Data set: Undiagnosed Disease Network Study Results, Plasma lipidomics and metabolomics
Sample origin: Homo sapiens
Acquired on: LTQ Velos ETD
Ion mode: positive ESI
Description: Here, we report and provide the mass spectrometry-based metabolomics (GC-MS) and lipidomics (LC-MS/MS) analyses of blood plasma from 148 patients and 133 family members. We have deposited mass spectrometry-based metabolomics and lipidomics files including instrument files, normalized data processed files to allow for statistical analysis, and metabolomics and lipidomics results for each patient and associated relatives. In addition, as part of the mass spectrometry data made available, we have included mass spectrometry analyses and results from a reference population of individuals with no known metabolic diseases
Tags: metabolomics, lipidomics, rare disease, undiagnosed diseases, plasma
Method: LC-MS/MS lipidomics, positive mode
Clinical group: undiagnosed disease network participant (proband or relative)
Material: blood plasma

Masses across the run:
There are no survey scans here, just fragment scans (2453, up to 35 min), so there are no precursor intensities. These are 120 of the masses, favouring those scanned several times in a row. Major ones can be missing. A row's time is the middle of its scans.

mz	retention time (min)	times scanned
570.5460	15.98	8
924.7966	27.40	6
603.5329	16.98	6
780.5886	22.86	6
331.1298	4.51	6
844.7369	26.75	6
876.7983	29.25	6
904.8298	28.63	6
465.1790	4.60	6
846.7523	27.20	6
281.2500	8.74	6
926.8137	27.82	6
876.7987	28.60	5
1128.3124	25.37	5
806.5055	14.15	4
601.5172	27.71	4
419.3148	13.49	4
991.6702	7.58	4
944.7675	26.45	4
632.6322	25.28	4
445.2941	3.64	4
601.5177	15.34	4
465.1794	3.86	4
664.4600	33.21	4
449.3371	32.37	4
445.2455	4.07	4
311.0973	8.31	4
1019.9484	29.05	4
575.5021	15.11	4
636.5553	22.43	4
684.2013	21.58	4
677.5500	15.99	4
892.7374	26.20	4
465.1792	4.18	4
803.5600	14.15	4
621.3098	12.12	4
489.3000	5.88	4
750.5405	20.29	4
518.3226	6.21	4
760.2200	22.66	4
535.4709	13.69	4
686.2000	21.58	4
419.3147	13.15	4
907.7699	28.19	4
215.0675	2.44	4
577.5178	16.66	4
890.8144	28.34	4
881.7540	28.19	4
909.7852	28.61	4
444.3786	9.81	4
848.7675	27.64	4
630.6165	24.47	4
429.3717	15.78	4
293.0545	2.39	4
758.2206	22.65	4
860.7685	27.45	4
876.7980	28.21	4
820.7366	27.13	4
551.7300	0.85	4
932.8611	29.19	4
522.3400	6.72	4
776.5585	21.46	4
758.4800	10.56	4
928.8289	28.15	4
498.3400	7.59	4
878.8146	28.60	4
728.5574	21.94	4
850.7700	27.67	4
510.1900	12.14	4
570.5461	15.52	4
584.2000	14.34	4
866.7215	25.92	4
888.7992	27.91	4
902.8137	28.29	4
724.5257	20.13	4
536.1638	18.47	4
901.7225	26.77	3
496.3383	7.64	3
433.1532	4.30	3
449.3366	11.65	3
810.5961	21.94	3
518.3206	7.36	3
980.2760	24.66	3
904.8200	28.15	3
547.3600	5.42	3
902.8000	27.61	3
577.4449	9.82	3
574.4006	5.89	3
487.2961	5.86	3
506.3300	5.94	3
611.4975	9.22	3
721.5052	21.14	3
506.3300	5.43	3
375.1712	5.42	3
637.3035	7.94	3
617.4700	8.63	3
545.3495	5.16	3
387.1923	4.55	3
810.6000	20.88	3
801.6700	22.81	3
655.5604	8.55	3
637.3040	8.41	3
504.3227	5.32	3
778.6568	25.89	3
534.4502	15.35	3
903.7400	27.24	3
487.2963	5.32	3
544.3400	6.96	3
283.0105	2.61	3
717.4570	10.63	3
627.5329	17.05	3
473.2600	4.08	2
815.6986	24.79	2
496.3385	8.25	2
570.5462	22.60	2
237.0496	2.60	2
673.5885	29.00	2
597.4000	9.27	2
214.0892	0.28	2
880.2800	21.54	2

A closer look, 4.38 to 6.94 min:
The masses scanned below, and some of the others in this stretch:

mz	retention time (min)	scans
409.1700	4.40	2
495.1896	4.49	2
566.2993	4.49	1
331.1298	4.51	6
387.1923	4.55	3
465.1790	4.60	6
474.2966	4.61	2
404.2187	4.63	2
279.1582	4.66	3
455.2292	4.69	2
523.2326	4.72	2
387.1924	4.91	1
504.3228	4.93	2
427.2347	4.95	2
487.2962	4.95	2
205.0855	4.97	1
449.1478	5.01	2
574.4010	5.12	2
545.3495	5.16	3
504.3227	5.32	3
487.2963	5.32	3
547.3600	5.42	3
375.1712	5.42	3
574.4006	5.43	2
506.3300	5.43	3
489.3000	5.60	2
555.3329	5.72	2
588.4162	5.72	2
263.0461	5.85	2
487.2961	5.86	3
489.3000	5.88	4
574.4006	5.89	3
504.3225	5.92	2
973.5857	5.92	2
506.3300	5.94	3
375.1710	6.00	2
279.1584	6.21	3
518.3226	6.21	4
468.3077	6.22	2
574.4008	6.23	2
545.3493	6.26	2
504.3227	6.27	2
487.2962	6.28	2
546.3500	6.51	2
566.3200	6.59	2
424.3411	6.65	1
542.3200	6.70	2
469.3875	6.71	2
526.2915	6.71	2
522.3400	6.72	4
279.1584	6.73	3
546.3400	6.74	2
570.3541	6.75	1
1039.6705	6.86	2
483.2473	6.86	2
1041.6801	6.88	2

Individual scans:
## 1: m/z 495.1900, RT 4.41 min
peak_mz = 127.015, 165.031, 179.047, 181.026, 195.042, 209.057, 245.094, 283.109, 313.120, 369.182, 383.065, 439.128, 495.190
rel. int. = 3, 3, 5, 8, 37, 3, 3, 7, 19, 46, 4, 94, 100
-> Neutral losses: C4H8 to 439.128. Formula candidates: C21H37O9P2+ 0.81. If right, neutral C21H36O9P2, [M+H]+. Assuming C21H37O9P2+: assigned ions: 439.128 C17H29O9P2+, 383.065 C13H21O9P2+, 369.182 C19H30O5P+, 313.120 C15H22O5P+, 283.109 C14H20O4P+, 195.042 C6H12O5P+, 181.026 C5H10O5P+, 179.047 C6H12O4P+.

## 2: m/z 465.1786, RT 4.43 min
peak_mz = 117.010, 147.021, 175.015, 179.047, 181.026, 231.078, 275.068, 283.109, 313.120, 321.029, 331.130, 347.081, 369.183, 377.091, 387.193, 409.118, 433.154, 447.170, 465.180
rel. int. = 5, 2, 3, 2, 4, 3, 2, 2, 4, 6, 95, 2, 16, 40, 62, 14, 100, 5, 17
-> Neutral losses: CH4O to 433.154, C4H8 to 409.118. Formula candidates: C20H35O8P2+ 0.67. If right, neutral C20H34O8P2, [M+H]+. Assuming C20H35O8P2+: assigned product ions: 447.170 C20H33O7P2+, 433.154 C19H31O7P2+, 409.118 C16H27O8P2+, 377.091 C15H23O7P2+, 369.183 C19H30O5P+, 321.029 C11H15O7P2+, 313.120 C15H22O5P+, 181.026 C5H10O5P+.

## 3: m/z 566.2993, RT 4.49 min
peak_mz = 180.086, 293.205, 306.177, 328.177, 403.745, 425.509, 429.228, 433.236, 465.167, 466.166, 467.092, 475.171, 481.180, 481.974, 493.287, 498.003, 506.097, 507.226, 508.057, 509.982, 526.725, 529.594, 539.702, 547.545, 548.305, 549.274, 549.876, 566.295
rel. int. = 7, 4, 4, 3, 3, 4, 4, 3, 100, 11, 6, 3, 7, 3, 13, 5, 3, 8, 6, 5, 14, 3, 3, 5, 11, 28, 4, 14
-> Neutral losses: NH3 to 549.274.

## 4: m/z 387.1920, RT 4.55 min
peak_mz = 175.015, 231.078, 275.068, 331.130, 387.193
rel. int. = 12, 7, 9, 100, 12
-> Neutral losses: C4H8 to 331.130. Formula candidates: C19H32O6P+ 0.58; C24H28NaO3+ 0.09. Assuming C19H32O6P+: assigned ions: 331.130 C15H24O6P+, 275.068 C11H16O6P+, 231.078 C10H16O4P+, 175.015 C6H8O4P+.

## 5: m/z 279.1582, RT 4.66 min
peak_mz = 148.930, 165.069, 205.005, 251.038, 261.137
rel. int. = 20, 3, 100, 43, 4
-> Best ion formula, uncertain: C16H23O4+. Much of the strong signal is not assigned to this ion.

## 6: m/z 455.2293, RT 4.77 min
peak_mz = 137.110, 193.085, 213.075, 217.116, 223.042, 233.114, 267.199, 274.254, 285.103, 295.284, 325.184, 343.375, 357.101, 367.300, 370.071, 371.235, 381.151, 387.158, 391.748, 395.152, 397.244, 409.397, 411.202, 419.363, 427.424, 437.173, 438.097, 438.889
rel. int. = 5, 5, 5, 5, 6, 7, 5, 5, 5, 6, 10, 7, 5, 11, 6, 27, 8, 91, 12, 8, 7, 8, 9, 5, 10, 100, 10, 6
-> Best ion formula, uncertain: C25H27N8O+. A better scan would help confirm this. Much of the strong signal is not assigned to this ion.

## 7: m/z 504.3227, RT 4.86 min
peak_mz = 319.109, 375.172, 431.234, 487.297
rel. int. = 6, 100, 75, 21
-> Best ion formula, uncertain: C29H47NO4P+.
Assigned peaks: 319.109 = C17H20O4P+ | 375.172 = C21H28O4P+ | 431.234 = C25H36O4P+ | 487.297 = C29H44O4P+
Chance of each structure for C29H43O4P [M+NH4]+: CC(C)(C)c1cc2c(c(C(C)(C)C)c1)OP(=O)(O)Oc1c(cc(C(C)(C)C)cc1C(C)(C)C)C2 (47%) | none of these (53%)

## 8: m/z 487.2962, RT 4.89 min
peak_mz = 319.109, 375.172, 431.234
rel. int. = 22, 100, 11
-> Tentatively CC(C)(C)c1cc2c(c(C(C)(C)C)c1)OP(=O)(O)Oc1c(cc(C(C)(C)C)cc1C(C)(C)C)C2 (C29H43O4P, [M+H]+).
Assigned peaks: 319.109 = C17H20O4P+ | 375.172 = C21H28O4P+ | 431.234 = C25H36O4P+
Chance of each structure for C29H43O4P [M+H]+: CC(C)(C)c1cc2c(c(C(C)(C)C)c1)OP(=O)(O)Oc1c(cc(C(C)(C)C)cc1C(C)(C)C)C2 (54%) | CC(C)(C)c1ccc2c(C(C)(C)C)c1Cc1c(C(C)(C)C)ccc(c1C(C)(C)C)OP(=O)(O)O2 (4%) | COP1(=O)Oc2c(cc(C(C)(C)C)cc2C(C)(C)C)-c2cc(C(C)(C)C)cc(C(C)(C)C)c2O1 (4%) | CC(C)(C)c1cc2c(c(C(C)(C)C)c1)Cc1c(cc(C(C)(C)C)cc1C(C)(C)C)OP(=O)(O)O2 (4%) | none of these (34%)

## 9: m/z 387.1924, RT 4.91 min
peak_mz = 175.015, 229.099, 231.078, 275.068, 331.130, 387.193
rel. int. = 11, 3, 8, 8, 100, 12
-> Neutral losses: C4H8 to 331.130. Formula candidates: C19H32O6P+ 0.45.

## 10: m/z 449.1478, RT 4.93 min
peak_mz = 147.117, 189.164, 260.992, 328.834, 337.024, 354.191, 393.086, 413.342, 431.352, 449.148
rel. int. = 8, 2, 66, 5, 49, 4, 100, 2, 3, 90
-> Neutral losses: C4H8 to 393.086. Fragments with one fitting formula: 147.117 C11H15+. Formula candidates: C20H25N4O6S+ 0.42.

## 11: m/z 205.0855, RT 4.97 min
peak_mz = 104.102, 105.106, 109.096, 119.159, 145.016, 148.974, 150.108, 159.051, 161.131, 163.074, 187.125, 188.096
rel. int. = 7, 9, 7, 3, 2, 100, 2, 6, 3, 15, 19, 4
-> Best ion formula, uncertain: C12H13O3+. A better scan would help confirm this. Much of the strong signal is not assigned to this ion.

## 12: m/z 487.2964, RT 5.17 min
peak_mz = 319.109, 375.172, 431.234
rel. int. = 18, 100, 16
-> Tentatively CC(C)(C)c1cc2c(c(C(C)(C)C)c1)OP(=O)(O)Oc1c(cc(C(C)(C)C)cc1C(C)(C)C)C2 (C29H43O4P, [M+H]+). Class: Organic phosphoric acids and derivatives.
Assigned peaks: 319.109 = C17H20O4P+ | 375.172 = C21H28O4P+ | 431.234 = C25H36O4P+
Chance of each structure for C29H43O4P [M+H]+: CC(C)(C)c1cc2c(c(C(C)(C)C)c1)OP(=O)(O)Oc1c(cc(C(C)(C)C)cc1C(C)(C)C)C2 (54%) | CC(C)(C)c1ccc2c(C(C)(C)C)c1Cc1c(C(C)(C)C)ccc(c1C(C)(C)C)OP(=O)(O)O2 (4%) | COP1(=O)Oc2c(cc(C(C)(C)C)cc2C(C)(C)C)-c2cc(C(C)(C)C)cc(C(C)(C)C)c2O1 (4%) | CC(C)(C)c1cc2c(c(C(C)(C)C)c1)Cc1c(cc(C(C)(C)C)cc1C(C)(C)C)OP(=O)(O)O2 (4%) | none of these (34%)

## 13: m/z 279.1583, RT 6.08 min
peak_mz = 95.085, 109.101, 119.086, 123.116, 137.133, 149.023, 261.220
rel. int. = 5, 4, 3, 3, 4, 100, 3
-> Level 2: Dibutyl phthalate | C16H22O4 | [M+H]+ | CCCCOC(=O)c1ccccc1C(=O)OCCCC A positional isomer or stereoisomer could give the same spectrum.
Assigned peaks: 95.085 = C7H11+ | 109.101 = C8H13+ | 119.086 = C9H11+ | 123.116 = C9H15+ | 137.133 = C10H17+ | 149.023 = C8H5O3+

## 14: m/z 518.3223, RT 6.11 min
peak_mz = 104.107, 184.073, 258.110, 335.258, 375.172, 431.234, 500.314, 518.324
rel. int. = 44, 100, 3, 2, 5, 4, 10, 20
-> LPC 18:3, C26H48NO7P, [M+H]+; lysophosphatidylcholine by its class-specific fragments.
Assigned peaks: 104.107 = C5H14NO+ | 184.073 = C5H15NO4P+ | 500.314 = C26H47NO6P+ | 518.324 = precursor

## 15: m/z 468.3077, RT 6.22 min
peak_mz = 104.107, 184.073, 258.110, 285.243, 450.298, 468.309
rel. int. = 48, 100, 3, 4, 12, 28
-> Level 3: LPC 14:0 | C22H46NO7P | [M+H]+.
Assigned peaks: 104.107 = C5H14NO+ | 184.073 = C5H15NO4P+ | 285.243 = C17H33O3+ | 450.298 = C22H45NO6P+ | 468.309 = precursor

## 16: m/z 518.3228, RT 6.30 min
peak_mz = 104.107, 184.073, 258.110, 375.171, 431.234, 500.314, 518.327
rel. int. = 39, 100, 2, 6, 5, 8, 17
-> Lipid: LPC 18:3 (C26H48NO7P, [M+H]+).
Assigned peaks: 104.107 = C5H14NO+ | 184.073 = C5H15NO4P+ | 500.314 = C26H47NO6P+ | 518.327 = precursor

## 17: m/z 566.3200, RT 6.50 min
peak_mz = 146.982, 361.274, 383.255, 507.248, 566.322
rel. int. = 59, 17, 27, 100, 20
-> Likely the lipid LPC 20:4 (C28H50NO7P, [M+Na]+).
Assigned peaks: 146.982 = C2H5NaO4P+ | 361.274 = C23H37O3+ | 507.248 = C25H41NaO7P+ | 566.322 = precursor

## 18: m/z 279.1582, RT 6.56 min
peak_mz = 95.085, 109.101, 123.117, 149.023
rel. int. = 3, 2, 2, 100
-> Tentatively Dibutyl phthalate, CCCCOC(=O)c1ccccc1C(=O)OCCCC or a related isomer (C16H22O4, [M+H]+). Class: Benzene and substituted derivatives.
Assigned peaks: 149.023 = C8H5O3+

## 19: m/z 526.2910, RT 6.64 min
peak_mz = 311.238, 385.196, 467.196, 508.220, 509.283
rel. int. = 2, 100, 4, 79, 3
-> Best ion formula, uncertain: C27H45NO7P+. A better scan would help confirm this. Much of the strong signal is not assigned to this ion.

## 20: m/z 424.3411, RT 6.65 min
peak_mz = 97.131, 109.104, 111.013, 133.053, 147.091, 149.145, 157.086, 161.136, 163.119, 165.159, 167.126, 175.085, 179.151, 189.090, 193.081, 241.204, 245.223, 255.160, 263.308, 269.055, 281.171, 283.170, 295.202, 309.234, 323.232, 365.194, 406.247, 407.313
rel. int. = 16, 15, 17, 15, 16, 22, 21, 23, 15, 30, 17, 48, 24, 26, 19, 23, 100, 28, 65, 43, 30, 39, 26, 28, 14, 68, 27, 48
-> Best ion formula, uncertain: C25H46NO4+.

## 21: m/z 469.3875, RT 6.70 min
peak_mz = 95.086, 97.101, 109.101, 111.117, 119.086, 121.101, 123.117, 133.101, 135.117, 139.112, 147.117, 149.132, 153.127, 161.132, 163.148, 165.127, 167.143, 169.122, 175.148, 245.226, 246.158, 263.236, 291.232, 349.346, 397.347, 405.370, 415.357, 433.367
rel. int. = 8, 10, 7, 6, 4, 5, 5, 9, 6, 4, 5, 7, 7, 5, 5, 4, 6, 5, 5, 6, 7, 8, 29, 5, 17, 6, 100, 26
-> C28H53O5+; most likely C28H52O5 as [M+H]+. No structure assigned.
Assigned peaks: 95.086 = C7H11+ | 97.101 = C7H13+ | 109.101 = C8H13+ | 111.117 = C8H15+ | 121.101 = C9H13+ | 123.117 = C9H15+ | 133.101 = C10H13+ | 135.117 = C10H15+ | 147.117 = C11H15+ | 149.132 = C11H17+ | 153.127 = C10H17O+ | 161.132 = C12H17+ | 163.148 = C12H19+ | 165.127 = C11H17O+ | 167.143 = C11H19O+ | 169.122 = C10H17O2+ | 175.148 = C13H19+ | 245.226 = C18H29+ | 263.236 = C18H31O+ | 349.346 = C24H45O+ | 397.347 = C28H45O+ | 415.357 = C28H47O2+ | 433.367 = C28H49O3+

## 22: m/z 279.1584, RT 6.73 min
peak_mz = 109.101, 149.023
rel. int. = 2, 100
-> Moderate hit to Dibutyl phthalate, CCCCOC(=O)c1ccccc1C(=O)OCCCC; C16H22O4 as [M+H]+. The formula is firmer than the structure.
Assigned peaks: 109.101 = C8H13+ | 149.023 = C8H5O3+

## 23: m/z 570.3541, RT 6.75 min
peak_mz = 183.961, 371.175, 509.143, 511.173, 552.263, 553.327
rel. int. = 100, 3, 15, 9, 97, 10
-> Best ion formula, uncertain: C30H53NO7P+. A better scan would help confirm this. Much of the strong signal is not assigned to this ion.

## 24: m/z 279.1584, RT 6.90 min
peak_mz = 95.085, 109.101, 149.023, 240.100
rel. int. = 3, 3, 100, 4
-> Tentatively Dibutyl phthalate, CCCCOC(=O)c1ccccc1C(=O)OCCCC or a related isomer (C16H22O4, [M+H]+). Class: Benzene and substituted derivatives.
Assigned peaks: 149.023 = C8H5O3+

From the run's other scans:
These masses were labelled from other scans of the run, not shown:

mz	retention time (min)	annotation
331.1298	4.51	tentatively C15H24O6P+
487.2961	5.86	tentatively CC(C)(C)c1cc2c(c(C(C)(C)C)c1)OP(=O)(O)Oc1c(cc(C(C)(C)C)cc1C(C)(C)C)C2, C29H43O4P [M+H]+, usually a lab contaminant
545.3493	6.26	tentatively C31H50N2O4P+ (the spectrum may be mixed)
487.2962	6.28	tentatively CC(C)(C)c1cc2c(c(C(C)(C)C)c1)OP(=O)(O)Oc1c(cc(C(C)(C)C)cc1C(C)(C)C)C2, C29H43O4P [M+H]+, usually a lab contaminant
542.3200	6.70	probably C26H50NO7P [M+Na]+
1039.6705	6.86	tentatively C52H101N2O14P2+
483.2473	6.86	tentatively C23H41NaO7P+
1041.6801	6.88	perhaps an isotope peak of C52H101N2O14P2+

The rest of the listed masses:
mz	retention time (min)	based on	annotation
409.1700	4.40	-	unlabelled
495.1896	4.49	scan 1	unlabelled
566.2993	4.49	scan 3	unlabelled
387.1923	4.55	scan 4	unlabelled
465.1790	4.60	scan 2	unlabelled
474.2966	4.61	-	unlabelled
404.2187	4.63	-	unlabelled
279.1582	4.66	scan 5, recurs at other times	tentatively C16H23O4+ (the spectrum may be mixed) (perhaps background, or a peak's tail)
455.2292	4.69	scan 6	tentatively C25H27N8O+ (the spectrum may be mixed)
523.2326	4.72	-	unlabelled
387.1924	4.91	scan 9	unlabelled
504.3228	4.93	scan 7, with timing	probably [M+NH4]+ of the molecule that gives 487.2962 (C29H43O4P), usually a lab contaminant
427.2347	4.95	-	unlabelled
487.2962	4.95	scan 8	tentatively CC(C)(C)c1cc2c(c(C(C)(C)C)c1)OP(=O)(O)Oc1c(cc(C(C)(C)C)cc1C(C)(C)C)C2, C29H43O4P [M+H]+, usually a lab contaminant
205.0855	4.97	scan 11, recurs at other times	tentatively C12H13O3+ (the spectrum may be mixed) (perhaps background, or a peak's tail)
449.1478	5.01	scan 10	unlabelled
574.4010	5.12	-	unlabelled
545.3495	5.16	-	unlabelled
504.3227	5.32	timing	probably [M+NH4]+ of the molecule that gives 487.2963 (C29H43O4P), usually a lab contaminant
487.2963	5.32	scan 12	tentatively CC(C)(C)c1cc2c(c(C(C)(C)C)c1)OP(=O)(O)Oc1c(cc(C(C)(C)C)cc1C(C)(C)C)C2, C29H43O4P [M+H]+, usually a lab contaminant
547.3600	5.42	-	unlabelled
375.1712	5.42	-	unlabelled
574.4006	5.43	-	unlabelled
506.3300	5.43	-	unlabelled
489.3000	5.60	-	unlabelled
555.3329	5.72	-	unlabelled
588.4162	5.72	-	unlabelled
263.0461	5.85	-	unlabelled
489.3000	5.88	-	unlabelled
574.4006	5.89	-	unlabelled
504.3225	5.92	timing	probably [M+NH4]+ of the molecule that gives 487.2961 (C29H43O4P), usually a lab contaminant
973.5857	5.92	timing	probably [2M+H]+ of the molecule that gives 487.2961 (C29H43O4P), usually a lab contaminant
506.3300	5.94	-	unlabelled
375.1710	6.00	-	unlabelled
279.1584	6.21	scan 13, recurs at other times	putatively Dibutyl phthalate or an isomer, C16H22O4 [M+H]+, usually a lab contaminant (perhaps background, or a peak's tail)
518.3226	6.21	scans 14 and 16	LPC 18:3, C26H48NO7P [M+H]+
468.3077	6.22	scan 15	LPC 14:0, C22H46NO7P [M+H]+
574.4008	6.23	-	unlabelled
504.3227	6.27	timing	probably [M+NH4]+ of the molecule that gives 487.2962 (C29H43O4P), usually a lab contaminant
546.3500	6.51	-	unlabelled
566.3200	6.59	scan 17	likely LPC 20:4, C28H50NO7P [M+Na]+
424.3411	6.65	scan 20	tentatively C25H46NO4+
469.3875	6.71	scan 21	probably C28H52O5 [M+H]+
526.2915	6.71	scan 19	tentatively C27H45NO7P+ (the spectrum may be mixed)
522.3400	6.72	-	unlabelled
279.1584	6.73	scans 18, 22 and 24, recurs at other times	tentatively Dibutyl phthalate or an isomer, C16H22O4 [M+H]+, usually a lab contaminant (perhaps background, or a peak's tail)
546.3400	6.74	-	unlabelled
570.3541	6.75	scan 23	tentatively C30H53NO7P+ (the spectrum may be mixed)

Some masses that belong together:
- At 4.95 min, 2 masses probably come from one molecule, tentatively CC(C)(C)c1cc2c(c(C(C)(C)C)c1)OP(=O)(O)Oc1c(cc(C(C)(C)C)cc1C(C)(C)C)C2 (C29H43O4P), usually a lab contaminant: 487.2962 [M+H]+ and 504.3228 [M+NH4]+.
- At 5.32 min, 2 masses probably come from one molecule, tentatively CC(C)(C)c1cc2c(c(C(C)(C)C)c1)OP(=O)(O)Oc1c(cc(C(C)(C)C)cc1C(C)(C)C)C2 (C29H43O4P), usually a lab contaminant: 487.2963 [M+H]+ and 504.3227 [M+NH4]+.
- At 5.86 min, 3 masses probably come from one molecule, tentatively CC(C)(C)c1cc2c(c(C(C)(C)C)c1)OP(=O)(O)Oc1c(cc(C(C)(C)C)cc1C(C)(C)C)C2 (C29H43O4P), usually a lab contaminant: 487.2961 [M+H]+, 504.3225 [M+NH4]+ and 973.5857 [2M+H]+.
- At 6.28 min, 2 masses probably come from one molecule, tentatively CC(C)(C)c1cc2c(c(C(C)(C)C)c1)OP(=O)(O)Oc1c(cc(C(C)(C)C)cc1C(C)(C)C)C2 (C29H43O4P), usually a lab contaminant: 487.2962 [M+H]+ and 504.3227 [M+NH4]+.